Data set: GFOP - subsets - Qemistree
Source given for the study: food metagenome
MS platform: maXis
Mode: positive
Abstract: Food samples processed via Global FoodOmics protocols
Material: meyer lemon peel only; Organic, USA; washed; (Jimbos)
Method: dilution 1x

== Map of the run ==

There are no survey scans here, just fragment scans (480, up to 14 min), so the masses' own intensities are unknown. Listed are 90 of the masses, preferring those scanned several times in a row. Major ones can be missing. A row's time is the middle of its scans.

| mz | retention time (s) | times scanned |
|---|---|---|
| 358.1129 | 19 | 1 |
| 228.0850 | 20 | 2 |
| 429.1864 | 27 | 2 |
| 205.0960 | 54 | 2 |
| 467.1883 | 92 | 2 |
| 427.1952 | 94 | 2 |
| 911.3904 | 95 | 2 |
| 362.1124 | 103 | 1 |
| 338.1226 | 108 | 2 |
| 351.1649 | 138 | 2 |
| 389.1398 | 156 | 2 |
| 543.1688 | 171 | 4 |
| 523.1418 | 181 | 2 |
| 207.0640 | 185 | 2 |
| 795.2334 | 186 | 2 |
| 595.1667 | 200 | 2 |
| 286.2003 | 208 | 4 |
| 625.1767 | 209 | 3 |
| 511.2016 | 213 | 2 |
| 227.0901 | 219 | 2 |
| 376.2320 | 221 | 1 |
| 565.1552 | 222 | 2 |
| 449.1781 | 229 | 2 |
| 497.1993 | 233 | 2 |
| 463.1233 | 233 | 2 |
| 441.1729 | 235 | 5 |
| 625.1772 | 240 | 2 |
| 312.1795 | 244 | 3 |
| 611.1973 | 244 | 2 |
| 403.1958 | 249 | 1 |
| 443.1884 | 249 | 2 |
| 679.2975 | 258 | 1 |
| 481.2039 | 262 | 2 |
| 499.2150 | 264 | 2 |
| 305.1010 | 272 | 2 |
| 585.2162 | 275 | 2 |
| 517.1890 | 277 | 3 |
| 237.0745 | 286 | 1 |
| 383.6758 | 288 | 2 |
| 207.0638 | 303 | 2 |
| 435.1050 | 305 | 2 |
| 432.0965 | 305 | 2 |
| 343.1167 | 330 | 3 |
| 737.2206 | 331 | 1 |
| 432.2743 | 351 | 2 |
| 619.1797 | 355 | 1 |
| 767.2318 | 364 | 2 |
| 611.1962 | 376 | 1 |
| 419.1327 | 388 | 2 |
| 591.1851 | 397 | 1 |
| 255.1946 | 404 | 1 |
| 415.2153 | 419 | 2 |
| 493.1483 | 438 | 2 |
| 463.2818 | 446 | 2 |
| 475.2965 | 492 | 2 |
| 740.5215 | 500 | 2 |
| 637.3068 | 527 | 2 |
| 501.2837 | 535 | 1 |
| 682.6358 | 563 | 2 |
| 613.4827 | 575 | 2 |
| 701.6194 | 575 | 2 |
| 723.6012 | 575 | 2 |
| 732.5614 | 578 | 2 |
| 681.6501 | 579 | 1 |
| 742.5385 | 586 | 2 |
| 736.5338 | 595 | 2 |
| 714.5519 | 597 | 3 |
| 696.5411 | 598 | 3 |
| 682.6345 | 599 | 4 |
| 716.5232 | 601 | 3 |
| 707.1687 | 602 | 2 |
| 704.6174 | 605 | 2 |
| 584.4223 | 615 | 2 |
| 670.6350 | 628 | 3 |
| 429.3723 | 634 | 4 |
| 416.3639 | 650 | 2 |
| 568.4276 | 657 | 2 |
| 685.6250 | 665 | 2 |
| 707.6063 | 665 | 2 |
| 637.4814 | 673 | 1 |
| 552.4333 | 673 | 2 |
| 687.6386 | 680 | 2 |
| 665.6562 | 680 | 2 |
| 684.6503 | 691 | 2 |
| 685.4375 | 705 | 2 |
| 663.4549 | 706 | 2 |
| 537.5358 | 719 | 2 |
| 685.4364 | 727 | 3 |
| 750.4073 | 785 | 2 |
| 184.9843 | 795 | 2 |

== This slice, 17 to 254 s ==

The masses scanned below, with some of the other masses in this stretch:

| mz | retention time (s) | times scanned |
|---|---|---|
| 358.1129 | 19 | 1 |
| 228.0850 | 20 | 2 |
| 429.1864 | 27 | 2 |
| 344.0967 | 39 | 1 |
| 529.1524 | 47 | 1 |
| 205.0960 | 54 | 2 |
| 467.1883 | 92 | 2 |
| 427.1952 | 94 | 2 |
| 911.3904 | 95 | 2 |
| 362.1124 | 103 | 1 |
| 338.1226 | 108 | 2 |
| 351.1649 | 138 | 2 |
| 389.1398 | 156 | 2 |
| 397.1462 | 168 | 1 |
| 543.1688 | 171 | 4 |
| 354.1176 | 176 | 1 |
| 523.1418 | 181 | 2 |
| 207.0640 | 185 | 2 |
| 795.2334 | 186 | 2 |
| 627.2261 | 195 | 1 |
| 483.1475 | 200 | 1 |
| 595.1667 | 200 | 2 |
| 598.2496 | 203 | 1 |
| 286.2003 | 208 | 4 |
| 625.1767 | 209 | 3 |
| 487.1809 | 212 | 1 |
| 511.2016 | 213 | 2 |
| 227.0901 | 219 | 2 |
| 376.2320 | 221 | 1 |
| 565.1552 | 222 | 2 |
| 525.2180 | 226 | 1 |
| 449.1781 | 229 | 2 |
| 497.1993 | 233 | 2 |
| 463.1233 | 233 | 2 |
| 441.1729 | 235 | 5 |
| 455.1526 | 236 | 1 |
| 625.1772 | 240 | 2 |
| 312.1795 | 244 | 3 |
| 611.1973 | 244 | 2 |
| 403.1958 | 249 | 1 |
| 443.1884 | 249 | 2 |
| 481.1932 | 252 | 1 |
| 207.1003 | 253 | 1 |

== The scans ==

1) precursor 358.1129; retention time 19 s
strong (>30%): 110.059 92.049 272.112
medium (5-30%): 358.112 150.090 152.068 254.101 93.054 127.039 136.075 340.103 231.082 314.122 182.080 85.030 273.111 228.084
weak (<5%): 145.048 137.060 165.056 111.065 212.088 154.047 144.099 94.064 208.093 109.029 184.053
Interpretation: Tentative composition C15H20NO9+.
Possible structures for C15H19NO9 [M+H]+ (probability):
  Nc1ccc(OC2OC(COC(=O)CC(=O)O)C(O)C(O)C2O)cc1: 0.14
  O=C(O)CC(=O)OCC1OC(OCc2cccnc2)C(O)C(O)C1O (in silico): 0.04
  something else: 0.82
Annotated peaks:
  92.049 C6H6N+
  110.059 C6H8NO+
  127.039 C6H7O3+
  136.075 C8H10NO+
  137.060 C8H9O2+
  144.099 C7H14NO2+
  145.048 C6H9O4+
  150.090 C9H12NO+
  152.068 C8H10NO2+
  154.047 C7H8NO3+
  182.080 C9H12NO3+
  212.088 C10H14NO4+
  228.084 C10H14NO5+
  254.101 C12H16NO5+
  272.112 C12H18NO6+ (loss of C3H2O3)
  314.122 C14H20NO7+ (loss of CO2)
  340.103 C15H18NO8+ (loss of H2O)
  358.112 C15H20NO9+ precursor

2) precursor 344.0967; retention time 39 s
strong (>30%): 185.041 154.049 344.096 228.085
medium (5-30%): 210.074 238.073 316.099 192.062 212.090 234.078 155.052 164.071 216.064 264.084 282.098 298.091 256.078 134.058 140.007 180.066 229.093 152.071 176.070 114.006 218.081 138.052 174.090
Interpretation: Tentative composition C14H18NO9+.
Annotated peaks:
  134.058 C8H8NO+
  138.052 C7H8NO2+
  152.071 C8H10NO2+
  154.049 C7H8NO3+
  164.071 C9H10NO2+
  174.090 C11H12NO+
  176.070 C10H10NO2+
  180.066 C9H10NO3+
  185.041 C8H9O5+
  210.074 C10H12NO4+
  212.090 C10H14NO4+
  216.064 C12H10NO3+
  218.081 C12H12NO3+
  228.085 C10H14NO5+
  256.078 C11H14NO6+ (loss of C3H4O3)
  264.084 C13H14NO5+ (loss of CH4O4)
  282.098 C13H16NO6+ (loss of CH2O3)
  298.091 C13H16NO7+ (loss of CH2O2)
  316.099 C13H18NO8+ (loss of CO)
  344.096 C14H18NO9+ precursor

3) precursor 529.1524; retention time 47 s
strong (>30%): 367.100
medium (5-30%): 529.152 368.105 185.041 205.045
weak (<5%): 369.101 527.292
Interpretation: Tentative composition C21H30NaO14+.
Annotated peaks:
  185.041 C6H10NaO5+
  205.045 C9H10NaO4+
  529.152 C21H30NaO14+ precursor

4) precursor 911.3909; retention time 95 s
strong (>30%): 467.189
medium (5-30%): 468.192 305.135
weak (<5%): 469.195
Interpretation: Tentative composition C42H64NaO20+.

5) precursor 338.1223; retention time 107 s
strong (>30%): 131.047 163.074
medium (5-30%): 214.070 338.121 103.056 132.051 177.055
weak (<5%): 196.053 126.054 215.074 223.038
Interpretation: Ion C16H20NO7+, likely [M+H]+ of C16H19NO7; structure open. Class: Carboxylic acids and derivatives.
Possible structures for C16H19NO7 [M+H]+ (probability):
  COc1cc(C=CCC(=O)NC(CCC(=O)O)C(=O)O)ccc1O (in silico): 0.14
  COc1cc(C=CCNC(CC(=O)O)C(=O)O)ccc1OC(C)=O (in silico): 0.03
  something else: 0.83
Annotated peaks:
  131.047 C9H7O+
  163.074 C10H11O2+
  177.055 C10H9O3+
  214.070 C9H12NO5+
  338.121 C16H20NO7+ precursor

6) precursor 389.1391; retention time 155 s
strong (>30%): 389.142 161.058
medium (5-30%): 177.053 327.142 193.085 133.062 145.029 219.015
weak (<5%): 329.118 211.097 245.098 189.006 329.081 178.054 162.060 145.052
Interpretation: Ion C15H26NaO10+, likely [M+Na]+ of C15H26O10; structure open. This scan alone may not settle the call.
Possible structures for C15H26O10 [M+Na]+ (probability):
  CC(C)OC1OC(COC(=O)CC(C)(O)CC(=O)O)C(O)C(O)C1O: 0.30
  CC(C)OC1OC(CO)C(OC(=O)CC(C)(O)CC(=O)O)C(O)C1O: 0.08
  something else: 0.62
Annotated peaks:
  145.029 C9H5O2+
  161.058 C10H9O2+
  177.053 C10H9O3+
  193.085 C11H13O3+
  211.097 C11H15O4+
  327.142 C14H24NaO7+ (loss of CH2O3)
  329.081 C12H18NaO9+ (loss of C3H8O)
  329.118 C13H22NaO8+ (loss of C2H4O2)
  389.142 C15H26NaO10+ precursor

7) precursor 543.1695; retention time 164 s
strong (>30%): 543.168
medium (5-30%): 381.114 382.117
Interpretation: Ion C22H32NaO14+, likely [M+Na]+ of C22H32O14; structure open. This scan alone may not settle the call.
Annotated peaks:
  381.114 C16H22NaO9+
  543.168 C22H32NaO14+ precursor

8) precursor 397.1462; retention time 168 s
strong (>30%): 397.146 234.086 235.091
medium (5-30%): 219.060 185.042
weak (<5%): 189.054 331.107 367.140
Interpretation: Tentatively Dihydrosyringin, COc1cc(CCCO)cc(OC)c1OC1OC(CO)C(O)C(O)C1O or a related isomer (C17H26O9, [M+Na]+). Class: Organooxygen compounds.
Annotated peaks:
  189.054 C11H9O3+
  219.060 C10H12NaO4+
  235.091 C11H16NaO4+
  397.146 C17H26NaO9+ precursor

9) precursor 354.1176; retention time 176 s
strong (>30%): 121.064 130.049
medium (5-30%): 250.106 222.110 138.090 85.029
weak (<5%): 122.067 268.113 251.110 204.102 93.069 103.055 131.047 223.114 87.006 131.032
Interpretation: Tentative composition C16H20NO8+.
Annotated peaks:
  85.029 C4H5O2+
  121.064 C8H9O+
  130.049 C5H8NO3+
  138.090 C8H12NO+
  222.110 C12H16NO3+
  250.106 C13H16NO4+

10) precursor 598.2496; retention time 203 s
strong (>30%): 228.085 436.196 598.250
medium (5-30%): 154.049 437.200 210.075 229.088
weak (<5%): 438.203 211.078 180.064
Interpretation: Neutral losses: C6H10O5 to 436.196. Formula candidates: C28H40NO13+, score 0.28. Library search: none.

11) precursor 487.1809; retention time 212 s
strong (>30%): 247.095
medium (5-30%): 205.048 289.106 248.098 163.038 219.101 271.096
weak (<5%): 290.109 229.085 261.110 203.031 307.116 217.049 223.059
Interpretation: Ion C22H31O12+, likely [M+H]+ of C22H30O12; structure open.
Possible structures for C22H30O12 [M+H]+ (probability):
  CC(C)(O)CC(O)Oc1c(CCC(=O)O)c(OC2OC(CO)C(O)C(O)C2O)cc2occc12: 0.12
  CC(C)(O)C(O)COc1c(OC2OC(CO)C(O)C(O)C2O)c(CCC(=O)O)cc2ccoc12 (in silico): 0.06
  something else: 0.82
Annotated peaks:
  163.038 C9H7O3+
  205.048 C11H9O4+
  219.101 C13H15O3+
  229.085 C14H13O3+
  247.095 C14H15O4+
  289.106 C16H17O5+

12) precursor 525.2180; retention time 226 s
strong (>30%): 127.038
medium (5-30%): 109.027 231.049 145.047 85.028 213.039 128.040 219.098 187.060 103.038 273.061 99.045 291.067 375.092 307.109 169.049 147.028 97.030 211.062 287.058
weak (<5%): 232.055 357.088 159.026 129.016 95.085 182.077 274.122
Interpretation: Ion C22H37O14+, likely [M+H]+ of C22H36O14; structure open. Class: Saccharolipids.
Annotated peaks:
  85.028 C4H5O2+
  95.085 C7H11+
  99.045 C5H7O2+
  103.038 C4H7O3+
  109.027 C6H5O2+
  127.038 C6H7O3+
  129.016 C5H5O4+
  145.047 C6H9O4+
  147.028 C5H7O5+
  159.026 C6H7O5+
  169.049 C8H9O4+
  187.060 C8H11O5+
  213.039 C9H9O6+
  219.098 C13H15O3+
  231.049 C9H11O7+
  273.061 C11H13O8+
  287.058 C8H15O11+
  291.067 C11H15O9+

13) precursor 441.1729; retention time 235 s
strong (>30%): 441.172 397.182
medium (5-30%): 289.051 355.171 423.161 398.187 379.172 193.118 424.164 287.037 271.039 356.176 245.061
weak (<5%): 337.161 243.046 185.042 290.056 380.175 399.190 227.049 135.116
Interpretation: Ion C19H30NaO10+, likely [M+Na]+ of C19H30O10; structure open.
Possible structures for C19H30O10 [M+Na]+ (probability):
  CC(C)C1=CC(OC2OC(COC(=O)CC(=O)O)C(O)C(O)C2O)C(C)(O)CC1: 0.12
  C=CC(C)(O)CCC=C(C)COC1OC(COC(=O)CC(=O)O)C(O)C(O)C1O (in silico): 0.08
  something else: 0.80
Annotated peaks:
  193.118 C10H18NaO2+
  271.039 C9H12NaO8+
  355.171 C16H28NaO7+ (loss of C3H2O3)
  379.172 C18H28NaO7+ (loss of CH2O3)
  397.182 C18H30NaO8+ (loss of CO2)
  423.161 C19H28NaO9+ (loss of H2O)
  441.172 C19H30NaO10+ precursor

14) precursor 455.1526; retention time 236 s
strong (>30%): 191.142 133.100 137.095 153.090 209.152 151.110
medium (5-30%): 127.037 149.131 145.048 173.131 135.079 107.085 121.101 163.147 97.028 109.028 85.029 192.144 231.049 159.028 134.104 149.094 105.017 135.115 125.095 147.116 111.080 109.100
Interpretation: Ion C19H28NaO11+, likely [M+Na]+ of C19H28O11; structure open. This scan alone may not settle the call.
Annotated peaks:
  85.029 C4H5O2+
  97.028 C5H5O2+
  105.017 C3H5O4+
  107.085 C8H11+
  109.028 C6H5O2+
  109.100 C8H13+
  111.080 C7H11O+
  121.101 C9H13+
  125.095 C8H13O+
  133.100 C10H13+
  137.095 C9H13O+
  147.116 C11H15+
  149.131 C11H17+
  153.090 C9H13O2+
  159.028 C6H7O5+
  163.147 C12H19+
  191.142 C13H19O+
  209.152 C13H21O2+

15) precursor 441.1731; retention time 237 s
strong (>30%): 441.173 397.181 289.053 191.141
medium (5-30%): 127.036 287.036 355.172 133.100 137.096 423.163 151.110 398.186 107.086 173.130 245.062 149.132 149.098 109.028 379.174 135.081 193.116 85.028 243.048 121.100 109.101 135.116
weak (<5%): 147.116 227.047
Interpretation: Ion C19H30NaO10+, likely [M+Na]+ of C19H30O10; structure open. This scan alone may not settle the call.
Possible structures for C19H30O10 [M+Na]+ (probability):
  CC(C)C1=CC(OC2OC(COC(=O)CC(=O)O)C(O)C(O)C2O)C(C)(O)CC1: 0.15
  C=CC(C)(O)CCC=C(C)COC1OC(COC(=O)CC(=O)O)C(O)C(O)C1O (in silico): 0.04
  something else: 0.81
Annotated peaks:
  85.028 C4H5O2+
  107.086 C8H11+
  109.028 C6H5O2+
  109.101 C8H13+
  121.100 C9H13+
  133.100 C10H13+
  135.081 C9H11O+
  135.116 C10H15+
  137.096 C9H13O+
  147.116 C11H15+
  149.132 C11H17+
  151.110 C10H15O+
  193.116 C10H18NaO2+
  379.174 C18H28NaO7+ (loss of CH2O3)
  397.181 C18H30NaO8+ (loss of CO2)
  423.163 C19H28NaO9+ (loss of H2O)
  441.173 C19H30NaO10+ precursor

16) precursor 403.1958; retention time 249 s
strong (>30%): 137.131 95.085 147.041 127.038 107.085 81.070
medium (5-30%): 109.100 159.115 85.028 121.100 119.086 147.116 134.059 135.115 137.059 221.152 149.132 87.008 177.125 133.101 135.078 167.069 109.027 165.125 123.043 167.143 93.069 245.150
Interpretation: Low-mass fragments fit 87.008 C3H3O3+, 81.070 C6H9+. Formula candidates: C19H31O9+, score 0.44; C20H27N4O5+, score 0.12. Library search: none.

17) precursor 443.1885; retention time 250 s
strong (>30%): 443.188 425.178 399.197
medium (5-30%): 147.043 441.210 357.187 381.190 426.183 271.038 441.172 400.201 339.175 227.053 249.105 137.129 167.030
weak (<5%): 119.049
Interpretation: Ion C19H32NaO10+, likely [M+Na]+ of C19H32O10; structure open.
Annotated peaks:
  119.049 C8H7O+
  147.043 C9H7O2+
  167.030 C6H8NaO4+
  271.038 C9H12NaO8+
  357.187 C16H30NaO7+ (loss of C3H2O3)
  399.197 C18H32NaO8+ (loss of CO2)
  425.178 C19H30NaO9+ (loss of H2O)
  443.188 C19H32NaO10+ precursor

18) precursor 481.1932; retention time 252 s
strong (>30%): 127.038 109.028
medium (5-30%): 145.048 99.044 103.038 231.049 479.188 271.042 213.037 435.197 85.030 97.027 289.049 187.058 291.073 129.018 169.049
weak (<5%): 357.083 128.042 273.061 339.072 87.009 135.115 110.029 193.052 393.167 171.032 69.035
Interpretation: Tentative composition C20H33O13+.
Annotated peaks:
  85.030 C4H5O2+
  97.027 C5H5O2+
  99.044 C5H7O2+
  103.038 C4H7O3+
  109.028 C6H5O2+
  127.038 C6H7O3+
  129.018 C5H5O4+
  145.048 C6H9O4+
  169.049 C8H9O4+
  187.058 C8H11O5+
  213.037 C9H9O6+
  231.049 C9H11O7+
  273.061 C11H13O8+

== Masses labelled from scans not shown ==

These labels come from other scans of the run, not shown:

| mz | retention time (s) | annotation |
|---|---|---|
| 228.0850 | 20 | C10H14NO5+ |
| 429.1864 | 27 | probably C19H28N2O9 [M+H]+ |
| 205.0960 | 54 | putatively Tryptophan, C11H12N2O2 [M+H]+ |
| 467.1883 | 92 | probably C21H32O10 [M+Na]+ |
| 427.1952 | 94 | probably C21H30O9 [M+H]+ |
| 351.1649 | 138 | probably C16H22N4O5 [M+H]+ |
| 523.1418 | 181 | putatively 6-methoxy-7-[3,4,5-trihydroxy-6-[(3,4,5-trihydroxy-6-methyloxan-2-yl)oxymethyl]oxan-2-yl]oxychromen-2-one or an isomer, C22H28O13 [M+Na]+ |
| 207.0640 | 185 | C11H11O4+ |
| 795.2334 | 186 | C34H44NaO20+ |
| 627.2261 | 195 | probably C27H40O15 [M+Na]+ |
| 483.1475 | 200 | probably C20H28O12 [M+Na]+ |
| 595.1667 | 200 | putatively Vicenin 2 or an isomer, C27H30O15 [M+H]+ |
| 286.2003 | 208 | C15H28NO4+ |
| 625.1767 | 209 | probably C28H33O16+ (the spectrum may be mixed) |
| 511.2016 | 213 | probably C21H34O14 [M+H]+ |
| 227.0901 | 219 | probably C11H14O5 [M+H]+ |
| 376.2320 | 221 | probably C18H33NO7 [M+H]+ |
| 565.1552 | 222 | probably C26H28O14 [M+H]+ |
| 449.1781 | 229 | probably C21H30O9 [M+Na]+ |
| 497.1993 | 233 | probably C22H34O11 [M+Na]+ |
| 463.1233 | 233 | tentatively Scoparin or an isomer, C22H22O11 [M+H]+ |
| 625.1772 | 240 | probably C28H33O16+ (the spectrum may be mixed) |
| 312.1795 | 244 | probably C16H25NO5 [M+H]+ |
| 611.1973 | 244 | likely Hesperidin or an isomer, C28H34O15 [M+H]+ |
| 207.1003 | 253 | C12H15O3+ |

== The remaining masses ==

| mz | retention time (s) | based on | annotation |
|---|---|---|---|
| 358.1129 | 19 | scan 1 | tentatively C15H20NO9+ |
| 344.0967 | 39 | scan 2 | tentatively C14H18NO9+ |
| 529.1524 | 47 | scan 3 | tentatively C21H30NaO14+ |
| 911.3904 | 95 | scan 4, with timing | probably [2M+Na]+ of the molecule that gives 467.1883 (C21H32O10) |
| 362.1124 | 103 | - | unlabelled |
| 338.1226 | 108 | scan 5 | probably C16H19NO7 [M+H]+ |
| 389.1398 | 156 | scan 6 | probably C15H26O10 [M+Na]+ |
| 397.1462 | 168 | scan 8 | tentatively Dihydrosyringin or an isomer, C17H26O9 [M+Na]+ |
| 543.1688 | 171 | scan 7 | probably C22H32O14 [M+Na]+ |
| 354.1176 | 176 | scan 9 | tentatively C16H20NO8+ |
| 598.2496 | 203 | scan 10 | unlabelled |
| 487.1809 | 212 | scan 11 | probably C22H30O12 [M+H]+ |
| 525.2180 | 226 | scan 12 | probably C22H36O14 [M+H]+ |
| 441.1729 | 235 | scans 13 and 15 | probably C19H30O10 [M+Na]+ |
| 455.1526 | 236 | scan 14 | probably C19H28O11 [M+Na]+ |
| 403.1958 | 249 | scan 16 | unlabelled |
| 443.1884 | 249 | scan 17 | probably C19H32O10 [M+Na]+ |
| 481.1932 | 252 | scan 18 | tentatively C20H33O13+ |

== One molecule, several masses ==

- At 92 s, 2 masses probably come from one molecule, C21H32O10: 467.1883 [M+Na]+ and 911.3904 [2M+Na]+.